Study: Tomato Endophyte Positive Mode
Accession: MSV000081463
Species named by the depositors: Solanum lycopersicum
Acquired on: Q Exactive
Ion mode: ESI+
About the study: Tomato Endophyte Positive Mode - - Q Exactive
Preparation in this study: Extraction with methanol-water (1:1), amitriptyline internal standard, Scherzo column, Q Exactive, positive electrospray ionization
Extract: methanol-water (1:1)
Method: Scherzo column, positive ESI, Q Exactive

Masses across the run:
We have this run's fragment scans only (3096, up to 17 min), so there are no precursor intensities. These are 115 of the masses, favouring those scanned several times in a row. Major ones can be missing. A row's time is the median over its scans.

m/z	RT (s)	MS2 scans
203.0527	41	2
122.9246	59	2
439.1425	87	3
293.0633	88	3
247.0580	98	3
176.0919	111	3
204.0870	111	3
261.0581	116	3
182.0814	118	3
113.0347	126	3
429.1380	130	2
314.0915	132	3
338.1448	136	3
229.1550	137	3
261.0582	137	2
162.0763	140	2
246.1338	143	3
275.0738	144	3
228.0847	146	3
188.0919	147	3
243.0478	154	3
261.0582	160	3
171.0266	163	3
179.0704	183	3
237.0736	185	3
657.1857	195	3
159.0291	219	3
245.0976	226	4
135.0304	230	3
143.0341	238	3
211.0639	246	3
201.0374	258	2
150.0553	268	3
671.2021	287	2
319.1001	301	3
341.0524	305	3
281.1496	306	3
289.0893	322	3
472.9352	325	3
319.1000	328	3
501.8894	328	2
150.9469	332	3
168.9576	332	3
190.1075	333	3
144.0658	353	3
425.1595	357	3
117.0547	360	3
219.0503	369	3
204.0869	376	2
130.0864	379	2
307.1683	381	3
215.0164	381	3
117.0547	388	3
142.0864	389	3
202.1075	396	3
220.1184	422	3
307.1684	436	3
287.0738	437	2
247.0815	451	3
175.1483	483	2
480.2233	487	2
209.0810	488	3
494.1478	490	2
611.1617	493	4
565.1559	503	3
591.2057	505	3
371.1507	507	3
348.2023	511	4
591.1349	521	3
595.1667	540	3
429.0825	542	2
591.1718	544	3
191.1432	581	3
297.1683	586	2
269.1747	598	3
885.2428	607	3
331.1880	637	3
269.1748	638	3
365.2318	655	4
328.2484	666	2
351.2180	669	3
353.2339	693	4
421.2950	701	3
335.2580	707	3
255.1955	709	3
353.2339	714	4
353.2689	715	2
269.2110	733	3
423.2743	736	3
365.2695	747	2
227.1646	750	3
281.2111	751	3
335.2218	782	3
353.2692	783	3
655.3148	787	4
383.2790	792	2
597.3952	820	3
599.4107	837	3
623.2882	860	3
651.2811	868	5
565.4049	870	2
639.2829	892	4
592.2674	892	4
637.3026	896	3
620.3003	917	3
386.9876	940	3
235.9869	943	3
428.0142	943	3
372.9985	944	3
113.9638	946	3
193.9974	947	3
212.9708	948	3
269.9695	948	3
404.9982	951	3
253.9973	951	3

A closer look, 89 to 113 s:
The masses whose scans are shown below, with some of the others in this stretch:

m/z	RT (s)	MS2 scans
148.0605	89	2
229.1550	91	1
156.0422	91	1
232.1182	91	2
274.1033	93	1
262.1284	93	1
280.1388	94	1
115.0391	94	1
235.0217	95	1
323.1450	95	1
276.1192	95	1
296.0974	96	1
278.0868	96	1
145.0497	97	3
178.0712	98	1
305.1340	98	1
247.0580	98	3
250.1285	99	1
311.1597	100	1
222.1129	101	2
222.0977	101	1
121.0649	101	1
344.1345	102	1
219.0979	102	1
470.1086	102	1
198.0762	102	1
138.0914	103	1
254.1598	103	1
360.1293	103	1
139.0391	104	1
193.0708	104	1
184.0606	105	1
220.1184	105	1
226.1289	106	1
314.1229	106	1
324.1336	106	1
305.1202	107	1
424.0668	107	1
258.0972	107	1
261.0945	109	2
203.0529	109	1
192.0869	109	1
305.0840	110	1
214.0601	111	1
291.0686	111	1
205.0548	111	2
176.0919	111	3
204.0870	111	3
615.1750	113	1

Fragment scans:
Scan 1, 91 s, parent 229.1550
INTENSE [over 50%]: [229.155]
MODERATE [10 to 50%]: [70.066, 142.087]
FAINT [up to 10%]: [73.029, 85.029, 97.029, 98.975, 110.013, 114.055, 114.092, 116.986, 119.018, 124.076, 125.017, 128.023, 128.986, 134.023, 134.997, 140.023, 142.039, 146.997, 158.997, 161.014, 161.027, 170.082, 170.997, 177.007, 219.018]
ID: Ion formula C11H21N2O3+; adduct and structure open.
Peaks: 70.066 = C4H8N+ (C7H13NO3 lost) | 73.029 = C3H5O2+ (C8H16N2O lost) | 85.029 = C4H5O2+ (C7H16N2O lost) | 97.029 = C5H5O2+ (C6H16N2O lost) | 114.055 = C5H8NO2+ (C6H13NO lost) | 114.092 = C6H12NO+ (C5H9NO2 lost) | 124.076 = C7H10NO+ (C4H11NO2 lost) | 142.087 = C7H12NO2+ (C4H9NO lost) | 170.082 = C8H12NO3+ (C3H9N lost) | 229.155 = precursor
Possible structures (probability): Tmap, CC(C(=O)N1CCCC1C(=O)[O-])[N+](C)(C)C as [M]+: 27% | C[N+](C)(C)CCC(=O)N1CCCC1C(=O)O as [M]+ (in silico): 5% | something else: 68%

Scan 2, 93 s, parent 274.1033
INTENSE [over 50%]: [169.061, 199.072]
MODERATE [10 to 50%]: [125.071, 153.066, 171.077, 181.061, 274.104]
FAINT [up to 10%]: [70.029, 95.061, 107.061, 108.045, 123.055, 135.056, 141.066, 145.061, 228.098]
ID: Likely formula C10H15N3O6 ([M+H]+, ion C10H16N3O6+). Likely class: Carboxylic acids and derivatives.
Peaks: 107.061 = C6H7N2+ (C4H9NO6 lost) | 125.071 = C6H9N2O+ (C4H7NO5 lost) | 135.056 = C7H7N2O+ (C3H9NO5 lost) | 145.061 = C5H9N2O3+ (C5H7NO3 lost) | 153.066 = C7H9N2O2+ (C3H7NO4 lost) | 169.061 = C7H9N2O3+ (C3H7NO3 lost) | 171.077 = C7H11N2O3+ (C3H5NO3 lost) | 181.061 = C8H9N2O3+ (C2H7NO3 lost) | 199.072 = C8H11N2O4+ (C2H5NO2 lost) | 274.104 = precursor

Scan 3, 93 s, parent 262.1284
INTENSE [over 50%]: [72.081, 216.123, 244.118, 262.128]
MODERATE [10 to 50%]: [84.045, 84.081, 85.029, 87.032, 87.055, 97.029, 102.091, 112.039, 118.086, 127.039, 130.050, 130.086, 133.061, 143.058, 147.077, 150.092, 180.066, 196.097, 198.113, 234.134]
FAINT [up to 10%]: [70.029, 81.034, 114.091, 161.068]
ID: Ion formula C11H20NO6+; adduct and structure open. Likely class: Carboxylic acids and derivatives.
Peaks: 70.029 = C3H4NO+ (C8H16O5 lost) | 72.081 = C4H10N+ (C7H10O6 lost) | 81.034 = C5H5O+ (C6H15NO5 lost) | 84.045 = C4H6NO+ (C7H14O5 lost) | 84.081 = C5H10N+ (C6H10O6 lost) | 85.029 = C4H5O2+ (C7H15NO4 lost) | 97.029 = C5H5O2+ (C6H15NO4 lost) | 102.091 = C5H12NO+ (C6H8O5 lost) | 112.039 = C5H6NO2+ (C6H14O4 lost) | 114.091 = C6H12NO+ (C5H8O5 lost) | 118.086 = C5H12NO2+ (C6H8O4 lost) | 127.039 = C6H7O3+ (C5H13NO3 lost) | 130.050 = C5H8NO3+ (C6H12O3 lost) | 130.086 = C6H12NO2+ (C5H8O4 lost) | 150.092 = C9H12NO+ | 180.066 = C9H10NO3+ | 196.097 = C10H14NO3+ | 198.113 = C10H16NO3+ (CH2O2 + H2O lost) | 216.123 = C10H18NO4+ (CH2O2 lost) | 234.134 = C10H20NO5+ (CO lost) | 244.118 = C11H18NO5+ (H2O lost) | 262.128 = precursor

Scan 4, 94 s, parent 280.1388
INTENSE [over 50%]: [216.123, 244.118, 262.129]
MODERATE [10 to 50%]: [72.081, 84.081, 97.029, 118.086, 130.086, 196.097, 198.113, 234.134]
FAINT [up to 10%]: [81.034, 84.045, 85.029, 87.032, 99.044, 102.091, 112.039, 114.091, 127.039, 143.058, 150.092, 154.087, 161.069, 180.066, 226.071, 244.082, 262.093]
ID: Level 3: related to the [M+H]+ ion of a known compound, CC(C)(C)C(N)C(=O)OCC(=O)C(O)C(O)C(O)CO, with -CH2 (-14.0157 Da). Likely C11H21NO7, observed as [M+H]+. The scaffold is a hypothesis.
Peaks: 72.081 = C4H10N+ | 84.081 = C5H10N+ (C6H12O7 lost) | 85.029 = C4H5O2+ (C7H17NO5 lost) | 97.029 = C5H5O2+ | 102.091 = C5H12NO+ (C6H10O6 lost) | 114.091 = C6H12NO+ (C5H10O6 lost) | 118.086 = C5H12NO2+ (C6H10O5 lost) | 130.086 = C6H12NO2+ (C5H10O5 lost) | 150.092 = C9H12NO+ | 154.087 = C8H12NO2+ | 196.097 = C10H14NO3+ | 198.113 = C10H16NO3+ | 216.123 = C10H18NO4+ (CH2O2 + H2O lost) | 234.134 = C10H20NO5+ (CH2O2 lost) | 244.118 = C11H18NO5+ (2 H2O lost) | 262.129 = C11H20NO6+ (H2O lost)

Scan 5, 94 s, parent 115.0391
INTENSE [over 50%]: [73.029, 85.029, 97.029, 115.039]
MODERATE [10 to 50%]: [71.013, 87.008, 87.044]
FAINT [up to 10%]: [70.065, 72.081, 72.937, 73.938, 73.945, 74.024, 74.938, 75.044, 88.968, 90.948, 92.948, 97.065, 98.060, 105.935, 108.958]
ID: The ion is best explained as C5H7O3+.
Peaks: 71.013 = C3H3O2+ (C2H4O lost) | 73.029 = C3H5O2+ (C2H2O lost) | 85.029 = C4H5O2+ (CH2O lost) | 87.008 = C3H3O3+ (C2H4 lost) | 87.044 = C4H7O2+ (CO lost) | 97.029 = C5H5O2+ (H2O lost) | 115.039 = precursor

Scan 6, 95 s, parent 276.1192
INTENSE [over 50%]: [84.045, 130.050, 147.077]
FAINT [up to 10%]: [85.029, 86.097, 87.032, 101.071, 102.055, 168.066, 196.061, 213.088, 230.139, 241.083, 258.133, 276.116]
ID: C10H17N3O6, seen as [M+H]+. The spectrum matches gamma-Glutamylglutamine, NC(=O)CCC(NC(=O)CCC(N)C(=O)O)C(=O)O (MSI level 2). Could also be Glu-Gln (NC(=O)CCC(NC(=O)C(N)CCC(=O)O)C(=O)O). Class: Organic acids and derivatives > Carboxylic acids and derivatives.
Peaks: 84.045 = C4H6NO+ (C6H12N2O5 lost) | 101.071 = C4H9N2O+ (C6H9NO5 lost) | 102.055 = C4H8NO2+ (C6H10N2O4 lost) | 130.050 = C5H8NO3+ (C5H10N2O3 lost) | 147.077 = C5H11N2O3+ (C5H7NO3 lost) | 168.066 = C8H10NO3+ (C2H8N2O3 lost) | 196.061 = C9H10NO4+ | 213.088 = C9H13N2O4+ (CH5NO2 lost) | 241.083 = C10H13N2O5+ (H2O + NH3 lost) | 276.116 = precursor

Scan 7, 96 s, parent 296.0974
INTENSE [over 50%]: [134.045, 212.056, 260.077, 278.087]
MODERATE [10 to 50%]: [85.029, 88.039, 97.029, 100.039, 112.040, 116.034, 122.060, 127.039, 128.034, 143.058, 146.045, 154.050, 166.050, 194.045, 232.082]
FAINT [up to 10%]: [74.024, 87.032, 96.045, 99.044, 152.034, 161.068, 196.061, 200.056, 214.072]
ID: Likely formula C10H17NO9 ([M+H]+, ion C10H18NO9+). Likely class: Carboxylic acids and derivatives.
Peaks: 74.024 = C2H4NO2+ | 85.029 = C4H5O2+ | 88.039 = C3H6NO2+ | 96.045 = C5H6NO+ | 97.029 = C5H5O2+ (C5H13NO7 lost) | 99.044 = C5H7O2+ (C5H11NO7 lost) | 100.039 = C4H6NO2+ (C6H12O7 lost) | 112.040 = C5H6NO2+ (C5H12O7 lost) | 116.034 = C4H6NO3+ (C6H12O6 lost) | 122.060 = C7H8NO+ | 127.039 = C6H7O3+ (C4H11NO6 lost) | 128.034 = C5H6NO3+ (C5H12O6 lost) | 134.045 = C4H8NO4+ (C6H10O5 lost) | 146.045 = C5H8NO4+ (C5H10O5 lost) | 152.034 = C7H6NO3+ | 154.050 = C7H8NO3+ | 166.050 = C8H8NO3+ | 194.045 = C9H8NO4+ | 196.061 = C9H10NO4+ | 200.056 = C8H10NO5+ | 212.056 = C9H10NO5+ | 214.072 = C9H12NO5+ | 232.082 = C9H14NO6+ (CH2O2 + H2O lost) | 260.077 = C10H14NO7+ (2 H2O lost) | 278.087 = C10H16NO8+ (H2O lost)
Possible structures for C10H17NO9 [M+H]+ (probability): O=C(O)CC(NCC(=O)C(O)C(O)C(O)CO)C(=O)O: 27% | O=C(O)CC(NCC1(O)OC(CO)C(O)C1O)C(=O)O: 6% | something else: 67%

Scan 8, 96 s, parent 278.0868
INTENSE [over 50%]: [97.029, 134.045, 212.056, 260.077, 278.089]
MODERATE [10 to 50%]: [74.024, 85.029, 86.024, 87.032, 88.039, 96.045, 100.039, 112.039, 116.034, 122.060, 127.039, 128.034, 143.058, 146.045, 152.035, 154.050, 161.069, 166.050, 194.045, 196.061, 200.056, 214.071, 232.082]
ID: Appears at about the same time as scan 7, and the two masses fit one molecule, C10H17NO9, as [M+H]+ there and [M+H-H2O]+ here. So this ion is probably C10H16NO8+.
Peaks: 74.024 = C2H4NO2+ | 85.029 = C4H5O2+ (C6H11NO6 lost) | 86.024 = C3H4NO2+ (C7H12O6 lost) | 88.039 = C3H6NO2+ (C7H10O6 lost) | 96.045 = C5H6NO+ (C5H10O7 lost) | 97.029 = C5H5O2+ (C5H11NO6 lost) | 100.039 = C4H6NO2+ (C6H10O6 lost) | 112.039 = C5H6NO2+ (C5H10O6 lost) | 116.034 = C4H6NO3+ (C6H10O5 lost) | 122.060 = C7H8NO+ (C3H8O7 lost) | 127.039 = C6H7O3+ (C4H9NO5 lost) | 128.034 = C5H6NO3+ (C5H10O5 lost) | 134.045 = C4H8NO4+ (C6H8O4 lost) | 146.045 = C5H8NO4+ (C5H8O4 lost) | 152.035 = C7H6NO3+ | 154.050 = C7H8NO3+ (C3H8O5 lost) | 166.050 = C8H8NO3+ | 194.045 = C9H8NO4+ | 196.061 = C9H10NO4+ | 200.056 = C8H10NO5+ (C2H6O3 lost) | 212.056 = C9H10NO5+ | 214.071 = C9H12NO5+ (CH2O2 + H2O lost) | 232.082 = C9H14NO6+ (CH2O2 lost) | 260.077 = C10H14NO7+ (H2O lost) | 278.089 = precursor

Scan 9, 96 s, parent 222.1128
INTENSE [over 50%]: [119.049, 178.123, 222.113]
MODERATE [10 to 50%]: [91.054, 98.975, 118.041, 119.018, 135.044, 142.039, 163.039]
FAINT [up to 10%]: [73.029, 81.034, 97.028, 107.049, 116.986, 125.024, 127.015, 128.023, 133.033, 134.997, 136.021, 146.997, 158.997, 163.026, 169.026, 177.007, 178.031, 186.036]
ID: Ion formula C12H16NO3+; adduct and structure open.
Peaks: 73.029 = C3H5O2+ (C9H11NO lost) | 81.034 = C5H5O+ (C7H11NO2 lost) | 91.054 = C7H7+ (C5H9NO3 lost) | 97.028 = C5H5O2+ (C7H11NO lost) | 107.049 = C7H7O+ (C5H9NO2 lost) | 118.041 = C8H6O+• | 119.049 = C8H7O+ (C4H9NO2 lost) | 125.024 = C6H5O3+ (C6H11N lost) | 135.044 = C8H7O2+ (C4H9NO lost) | 163.039 = C9H7O3+ (C3H9N lost) | 178.123 = C11H16NO+ (CO2 lost) | 222.113 = precursor

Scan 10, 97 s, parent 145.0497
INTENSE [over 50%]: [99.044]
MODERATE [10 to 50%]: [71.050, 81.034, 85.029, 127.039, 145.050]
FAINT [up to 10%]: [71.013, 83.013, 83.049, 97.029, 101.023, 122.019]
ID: Ion formula C6H9O4+; adduct and structure open.
Peaks: 71.050 = C4H7O+ (C2H2O3 lost) | 81.034 = C5H5O+ (CH2O2 + H2O lost) | 83.013 = C4H3O2+ (C2H6O2 lost) | 85.029 = C4H5O2+ (C2H4O2 lost) | 97.029 = C5H5O2+ (CH4O2 lost) | 99.044 = C5H7O2+ (CH2O2 lost) | 127.039 = C6H7O3+ (H2O lost) | 145.050 = precursor

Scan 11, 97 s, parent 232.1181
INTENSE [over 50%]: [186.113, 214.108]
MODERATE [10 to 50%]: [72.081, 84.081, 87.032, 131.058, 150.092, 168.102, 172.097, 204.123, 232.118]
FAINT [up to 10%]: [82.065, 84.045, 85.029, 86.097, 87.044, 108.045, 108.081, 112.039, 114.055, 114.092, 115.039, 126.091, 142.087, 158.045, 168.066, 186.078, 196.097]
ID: Ion formula C10H18NO5+; adduct and structure open. Likely class: Carboxylic acids and derivatives.
Peaks: 72.081 = C4H10N+ (C6H8O5 lost) | 84.045 = C4H6NO+ (C6H12O4 lost) | 84.081 = C5H10N+ (C5H8O5 lost) | 85.029 = C4H5O2+ (C6H13NO3 lost) | 87.044 = C4H7O2+ (C6H11NO3 lost) | 112.039 = C5H6NO2+ (C5H12O3 lost) | 114.092 = C6H12NO+ (C4H6O4 lost) | 126.091 = C7H12NO+ (C3H6O4 lost) | 150.092 = C9H12NO+ | 168.066 = C8H10NO3+ | 168.102 = C9H14NO2+ (CH2O2 + H2O lost) | 172.097 = C8H14NO3+ (C2H4O2 lost) | 186.113 = C9H16NO3+ (CH2O2 lost) | 196.097 = C10H14NO3+ (2 H2O lost) | 204.123 = C9H18NO4+ (CO lost) | 214.108 = C10H16NO4+ (H2O lost) | 232.118 = precursor

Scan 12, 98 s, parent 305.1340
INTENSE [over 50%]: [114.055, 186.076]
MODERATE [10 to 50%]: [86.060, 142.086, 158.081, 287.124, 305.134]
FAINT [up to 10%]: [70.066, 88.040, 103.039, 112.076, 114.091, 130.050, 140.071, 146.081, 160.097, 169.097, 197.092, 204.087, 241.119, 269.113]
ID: Neutral formula C12H20N2O7 ([M+H]+); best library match Deoxymugineic acid (DMA), SMILES O=C(O)C(O)CCNC(CCN1CCC1C(=O)O)C(=O)O. Class: Organic acids and derivatives > Carboxylic acids and derivatives.
Peaks: 70.066 = C4H8N+ | 86.060 = C4H8NO+ | 88.040 = C3H6NO2+ | 103.039 = C4H7O3+ (piece *CCC(O)C(=O)O) | 112.076 = C6H10NO+ (C6H11NO6 lost) | 114.055 = C5H8NO2+ (piece *CN1CCC1C(=O)O) | 130.050 = C5H8NO3+ (C7H13NO4 lost) | 140.071 = C7H10NO2+ (C5H11NO5 lost) | 142.086 = C7H12NO2+ (C5H9NO5 lost) | 146.081 = C6H12NO3+ (C6H9NO4 lost) | 158.081 = C7H12NO3+ (C5H9NO4 lost) | 160.097 = C7H14NO3+ (C5H7NO4 lost) | 169.097 = C8H13N2O2+ (C4H8O5 lost) | 186.076 = C8H12NO4+ (piece *C(CCN1CCC1C(=O)O)C(=O)O) | 197.092 = C9H13N2O3+ (C3H8O4 lost) | 204.087 = C8H14NO5+ (piece *CCC(NCCC(O)C(=O)O)C(=O)O) | 241.119 = C11H17N2O4+ (CH2O2 + H2O lost) | 287.124 = C12H19N2O6+ (H2O lost) | 305.134 = precursor

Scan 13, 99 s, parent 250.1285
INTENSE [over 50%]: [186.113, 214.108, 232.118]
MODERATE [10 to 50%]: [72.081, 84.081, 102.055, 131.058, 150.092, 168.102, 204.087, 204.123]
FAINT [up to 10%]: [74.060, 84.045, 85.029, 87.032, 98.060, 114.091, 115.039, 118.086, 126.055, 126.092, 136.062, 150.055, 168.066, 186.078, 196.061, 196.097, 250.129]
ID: Likely formula C10H19NO6 ([M+H]+, ion C10H20NO6+). Likely class: Carboxylic acids and derivatives.
Peaks: 72.081 = C4H10N+ (C6H10O6 lost) | 74.060 = C3H8NO+ (C7H12O5 lost) | 84.045 = C4H6NO+ (C6H14O5 lost) | 84.081 = C5H10N+ (C5H10O6 lost) | 85.029 = C4H5O2+ (C6H15NO4 lost) | 102.055 = C4H8NO2+ (C6H12O4 lost) | 114.091 = C6H12NO+ (C4H8O5 lost) | 118.086 = C5H12NO2+ (C5H8O4 lost) | 126.055 = C6H8NO2+ | 150.055 = C8H8NO2+ | 150.092 = C9H12NO+ | 168.066 = C8H10NO3+ | 168.102 = C9H14NO2+ | 186.113 = C9H16NO3+ (CH2O2 + H2O lost) | 196.097 = C10H14NO3+ (3 H2O lost) | 204.087 = C8H14NO5+ (C2H6O lost) | 204.123 = C9H18NO4+ (CH2O2 lost) | 214.108 = C10H16NO4+ (2 H2O lost) | 232.118 = C10H18NO5+ (H2O lost) | 250.129 = precursor
Possible structures for C10H19NO6 [M+H]+ (probability): CC(C)C(NCC1(O)OCC(O)C1O)C(=O)O (in silico): 14% | CC(C)C(NCC(=O)C(O)C(O)CO)C(=O)O: 13% | O=C(O)CCCCNCC1(O)OCC(O)C1O: 4% | something else: 69%

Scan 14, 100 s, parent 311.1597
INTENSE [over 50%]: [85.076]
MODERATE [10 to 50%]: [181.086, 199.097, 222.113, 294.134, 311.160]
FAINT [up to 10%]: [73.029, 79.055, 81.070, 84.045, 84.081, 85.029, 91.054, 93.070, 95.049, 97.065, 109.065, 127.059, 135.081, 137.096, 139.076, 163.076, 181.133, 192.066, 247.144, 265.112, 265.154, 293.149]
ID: Tentative composition C15H23N2O5+.
Peaks: 81.070 = C6H9+ | 85.029 = C4H5O2+ | 85.076 = C4H9N2+ | 139.076 = C8H11O2+ (C7H12N2O3 lost) | 181.086 = C10H13O3+ (C5H10N2O2 lost) | 199.097 = C10H15O4+ (C5H8N2O lost) | 222.113 = C12H16NO3+ (C3H7NO2 lost) | 293.149 = C15H21N2O4+ (H2O lost) | 294.134 = C15H20NO5+ (NH3 lost) | 311.160 = precursor

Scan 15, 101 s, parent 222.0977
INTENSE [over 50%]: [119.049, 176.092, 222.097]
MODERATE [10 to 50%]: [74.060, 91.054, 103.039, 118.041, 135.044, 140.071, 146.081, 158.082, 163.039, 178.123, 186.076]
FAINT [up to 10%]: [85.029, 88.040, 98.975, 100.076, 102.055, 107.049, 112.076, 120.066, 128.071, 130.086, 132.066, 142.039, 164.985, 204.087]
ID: Likely formula C8H15NO6 ([M+H]+, ion C8H16NO6+). Likely class: Carboxylic acids and derivatives.
Peaks: 74.060 = C3H8NO+ (C5H8O5 lost) | 85.029 = C4H5O2+ (C4H11NO4 lost) | 88.040 = C3H6NO2+ (C5H10O4 lost) | 91.054 = C7H7+ | 100.076 = C5H10NO+ (C3H6O5 lost) | 102.055 = C4H8NO2+ (C4H8O4 lost) | 103.039 = C4H7O3+ (C4H9NO3 lost) | 107.049 = C7H7O+ | 112.076 = C6H10NO+ (C2H6O5 lost) | 120.066 = C4H10NO3+ (C4H6O3 lost) | 128.071 = C6H10NO2+ (C2H6O4 lost) | 130.086 = C6H12NO2+ (C2H4O4 lost) | 132.066 = C5H10NO3+ (C3H6O3 lost) | 140.071 = C7H10NO2+ | 146.081 = C6H12NO3+ (C2H4O3 lost) | 158.082 = C7H12NO3+ (CH2O2 + H2O lost) | 176.092 = C7H14NO4+ (CH2O2 lost) | 186.076 = C8H12NO4+ (2 H2O lost) | 204.087 = C8H14NO5+ (H2O lost) | 222.097 = precursor
Possible structures for C8H15NO6 [M+H]+ (probability): avenic acid B, O=C(O)C(O)CCNC(CCO)C(=O)O: 20% | CC(O)C(NCCC(O)C(=O)O)C(=O)O (in silico): 4% | something else: 76%

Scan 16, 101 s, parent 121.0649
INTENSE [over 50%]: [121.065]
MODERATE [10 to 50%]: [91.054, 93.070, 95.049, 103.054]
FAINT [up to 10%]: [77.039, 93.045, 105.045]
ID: Ion formula C8H9O+; adduct and structure open.
Peaks: 77.039 = C6H5+ (C2H4O lost) | 91.054 = C7H7+ (CH2O lost) | 93.070 = C7H9+ (CO lost) | 95.049 = C6H7O+ (C2H2 lost) | 103.054 = C8H7+ (H2O lost) | 121.065 = precursor

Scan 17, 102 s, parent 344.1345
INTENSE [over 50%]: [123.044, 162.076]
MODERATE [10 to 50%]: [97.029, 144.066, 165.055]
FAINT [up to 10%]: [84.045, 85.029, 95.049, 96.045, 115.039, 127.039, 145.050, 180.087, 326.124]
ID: Likely formula C15H21NO8 ([M+H]+, ion C15H22NO8+).
Peaks: 95.049 = C6H7O+ | 97.029 = C5H5O2+ | 123.044 = C7H7O2+ | 127.039 = C6H7O3+ | 144.066 = C6H10NO3+ | 162.076 = C6H12NO4+ (C9H10O4 lost) | 165.055 = C9H9O3+ (C6H13NO5 lost) | 180.087 = C6H14NO5+ (C9H8O3 lost) | 326.124 = C15H20NO7+ (H2O lost)

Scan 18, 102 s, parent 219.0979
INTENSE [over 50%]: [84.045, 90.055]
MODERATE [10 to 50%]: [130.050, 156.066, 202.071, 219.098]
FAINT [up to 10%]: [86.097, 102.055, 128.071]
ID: Putatively Gamma-Glutamylalanine (C8H14N2O5, [M+H]+): CC(NC(=O)CCC(N)C(=O)O)C(=O)O. Belongs to Organic acids and derivatives / Carboxylic acids and derivatives.
Peaks: 84.045 = C4H6NO+ (C4H9NO4 lost) | 90.055 = C3H8NO2+ (C5H7NO3 lost) | 102.055 = C4H8NO2+ (piece *CCC(N)C(=O)O) | 128.071 = C6H10NO2+ (C2H5NO3 lost) | 130.050 = C5H8NO3+ (C3H7NO2 lost) | 156.066 = C7H10NO3+ (CH5NO2 lost) | 202.071 = C8H12NO5+ (NH3 lost) | 219.098 = precursor

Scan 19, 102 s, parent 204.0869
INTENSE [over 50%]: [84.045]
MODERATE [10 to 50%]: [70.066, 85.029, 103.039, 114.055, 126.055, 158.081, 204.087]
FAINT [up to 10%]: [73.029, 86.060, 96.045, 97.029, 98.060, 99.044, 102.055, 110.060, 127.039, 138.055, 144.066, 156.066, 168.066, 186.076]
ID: Ion formula C8H14NO5+; adduct and structure open.
Peaks: 70.066 = C4H8N+ (C4H6O5 lost) | 73.029 = C3H5O2+ (C5H9NO3 lost) | 84.045 = C4H6NO+ (C4H8O4 lost) | 85.029 = C4H5O2+ (C4H9NO3 lost) | 96.045 = C5H6NO+ (C3H8O4 lost) | 97.029 = C5H5O2+ (C3H9NO3 lost) | 103.039 = C4H7O3+ (C4H7NO2 lost) | 114.055 = C5H8NO2+ (C3H6O3 lost) | 126.055 = C6H8NO2+ (C2H6O3 lost) | 138.055 = C7H8NO2+ | 144.066 = C6H10NO3+ (C2H4O2 lost) | 158.081 = C7H12NO3+ (CH2O2 lost) | 168.066 = C8H10NO3+ (2 H2O lost) | 186.076 = C8H12NO4+ (H2O lost) | 204.087 = precursor

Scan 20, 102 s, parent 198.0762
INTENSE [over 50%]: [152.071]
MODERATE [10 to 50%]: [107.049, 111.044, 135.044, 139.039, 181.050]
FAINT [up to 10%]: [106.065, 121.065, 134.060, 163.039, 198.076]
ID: dopa, C9H11NO4, [M+H]+, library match (level 2). SMILES NC(Cc1ccc(O)c(O)c1)C(=O)O. Class: Carboxylic acids and derivatives.
Peaks: 106.065 = C7H8N+ (C2H4O4 lost) | 107.049 = C7H7O+ (C2H5NO3 lost) | 111.044 = C6H7O2+ (C3H5NO2 lost) | 134.060 = C8H8NO+ (CH2O2 + H2O lost) | 135.044 = C8H7O2+ (CH5NO2 lost) | 139.039 = C7H7O3+ (C2H5NO lost) | 152.071 = C8H10NO2+ (CH2O2 lost) | 163.039 = C9H7O3+ (H2O + NH3 lost) | 181.050 = C9H9O4+ (NH3 lost) | 198.076 = precursor

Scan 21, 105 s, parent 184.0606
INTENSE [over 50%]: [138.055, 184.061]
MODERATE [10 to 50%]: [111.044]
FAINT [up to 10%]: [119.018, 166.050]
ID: Likely formula C8H9NO4 ([M+H]+, ion C8H10NO4+).
Peaks: 111.044 = C6H7O2+ (C2H3NO2 lost) | 138.055 = C7H8NO2+ (CH2O2 lost) | 166.050 = C8H8NO3+ (H2O lost) | 184.061 = precursor

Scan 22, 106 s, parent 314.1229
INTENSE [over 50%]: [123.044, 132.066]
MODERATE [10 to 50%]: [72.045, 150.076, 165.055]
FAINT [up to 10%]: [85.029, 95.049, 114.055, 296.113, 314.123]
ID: Tentative composition C14H20NO7+.
Peaks: 72.045 = C3H6NO+ | 85.029 = C4H5O2+ | 95.049 = C6H7O+ | 114.055 = C5H8NO2+ | 123.044 = C7H7O2+ (C7H13NO5 lost) | 132.066 = C5H10NO3+ (C9H10O4 lost) | 150.076 = C5H12NO4+ (C9H8O3 lost) | 165.055 = C9H9O3+ (C5H11NO4 lost) | 296.113 = C14H18NO6+ (H2O lost) | 314.123 = precursor

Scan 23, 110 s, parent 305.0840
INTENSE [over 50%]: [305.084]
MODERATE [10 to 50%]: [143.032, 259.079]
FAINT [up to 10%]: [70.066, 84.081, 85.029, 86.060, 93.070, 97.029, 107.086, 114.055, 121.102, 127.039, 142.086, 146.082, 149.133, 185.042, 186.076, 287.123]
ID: Likely formula C10H18O9 ([M+Na]+, ion C10H18NaO9+).
Peaks: 85.029 = C4H5O2+ | 93.070 = C7H9+ | 97.029 = C5H5O2+ | 107.086 = C8H11+ | 127.039 = C6H7O3+ | 143.032 = C4H8NaO4+ (C6H10O5 lost) | 185.042 = C6H10NaO5+ (C4H8O4 lost) | 259.079 = C9H16NaO7+ (CH2O2 lost) | 305.084 = precursor
Possible structures for C10H18O9 [M+Na]+ (probability): O=C(O)C(O)CCOC1OC(CO)C(O)C(O)C1O (in silico): 13% | CC(O)(COC1OC(CO)C(O)C(O)C1O)C(=O)O: 4% | something else: 83%

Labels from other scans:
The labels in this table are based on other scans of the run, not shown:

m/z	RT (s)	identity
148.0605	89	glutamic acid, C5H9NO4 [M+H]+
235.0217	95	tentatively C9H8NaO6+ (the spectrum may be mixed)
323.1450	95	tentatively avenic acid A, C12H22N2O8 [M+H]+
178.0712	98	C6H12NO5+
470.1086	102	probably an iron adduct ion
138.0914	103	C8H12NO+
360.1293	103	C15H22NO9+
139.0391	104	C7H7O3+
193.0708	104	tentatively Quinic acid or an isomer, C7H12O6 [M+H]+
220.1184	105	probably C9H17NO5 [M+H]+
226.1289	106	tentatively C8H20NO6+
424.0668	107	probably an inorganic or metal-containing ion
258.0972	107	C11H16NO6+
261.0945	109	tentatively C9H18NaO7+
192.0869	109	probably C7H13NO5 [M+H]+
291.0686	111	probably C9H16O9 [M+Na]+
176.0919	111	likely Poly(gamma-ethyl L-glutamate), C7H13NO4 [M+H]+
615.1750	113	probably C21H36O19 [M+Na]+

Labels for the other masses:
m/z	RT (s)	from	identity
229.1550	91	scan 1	C11H21N2O3+
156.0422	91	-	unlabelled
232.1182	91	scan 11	C10H18NO5+
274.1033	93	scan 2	probably C10H15N3O6 [M+H]+
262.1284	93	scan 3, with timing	probably [M+H-H2O]+ of the molecule that gives 280.1388 (C11H21NO7)
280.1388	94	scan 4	probably C11H21NO7 [M+H]+
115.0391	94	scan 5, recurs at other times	C5H7O3+ (perhaps background, or a peak's tail)
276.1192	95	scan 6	putatively gamma-Glutamylglutamine or an isomer, C10H17N3O6 [M+H]+
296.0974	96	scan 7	probably C10H17NO9 [M+H]+
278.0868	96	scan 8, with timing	probably [M+H-H2O]+ of the molecule that gives 296.0974 (C10H17NO9)
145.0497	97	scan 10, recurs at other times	C6H9O4+ (perhaps background, or a peak's tail)
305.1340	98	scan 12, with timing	putatively Deoxymugineic acid (DMA), C12H20N2O7 [M+H]+, though it may just be [M+H-H2O]+ of the molecule that gives 323.1450 (tentatively avenic acid A)
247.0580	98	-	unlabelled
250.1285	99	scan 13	probably C10H19NO6 [M+H]+
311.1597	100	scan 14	tentatively C15H23N2O5+
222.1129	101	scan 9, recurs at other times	C12H16NO3+ (perhaps background, or a peak's tail)
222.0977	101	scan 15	probably C8H15NO6 [M+H]+
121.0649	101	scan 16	C8H9O+
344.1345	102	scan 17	probably C15H21NO8 [M+H]+
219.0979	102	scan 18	putatively Gamma-Glutamylalanine, C8H14N2O5 [M+H]+
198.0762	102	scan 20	putatively dopa, C9H11NO4 [M+H]+
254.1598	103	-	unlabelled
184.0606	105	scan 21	probably C8H9NO4 [M+H]+
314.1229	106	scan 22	tentatively C14H20NO7+
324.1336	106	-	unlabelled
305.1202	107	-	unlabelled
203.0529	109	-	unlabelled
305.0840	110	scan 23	probably C10H18O9 [M+Na]+
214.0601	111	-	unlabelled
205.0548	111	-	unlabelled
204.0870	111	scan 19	C8H14NO5+

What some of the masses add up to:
- At 94 s, 2 masses probably come from one molecule, C11H21NO7: 280.1388 [M+H]+ and 262.1284 [M+H-H2O]+.
- At 96 s, 2 masses probably come from one molecule, C10H17NO9: 296.0974 [M+H]+ and 278.0868 [M+H-H2O]+.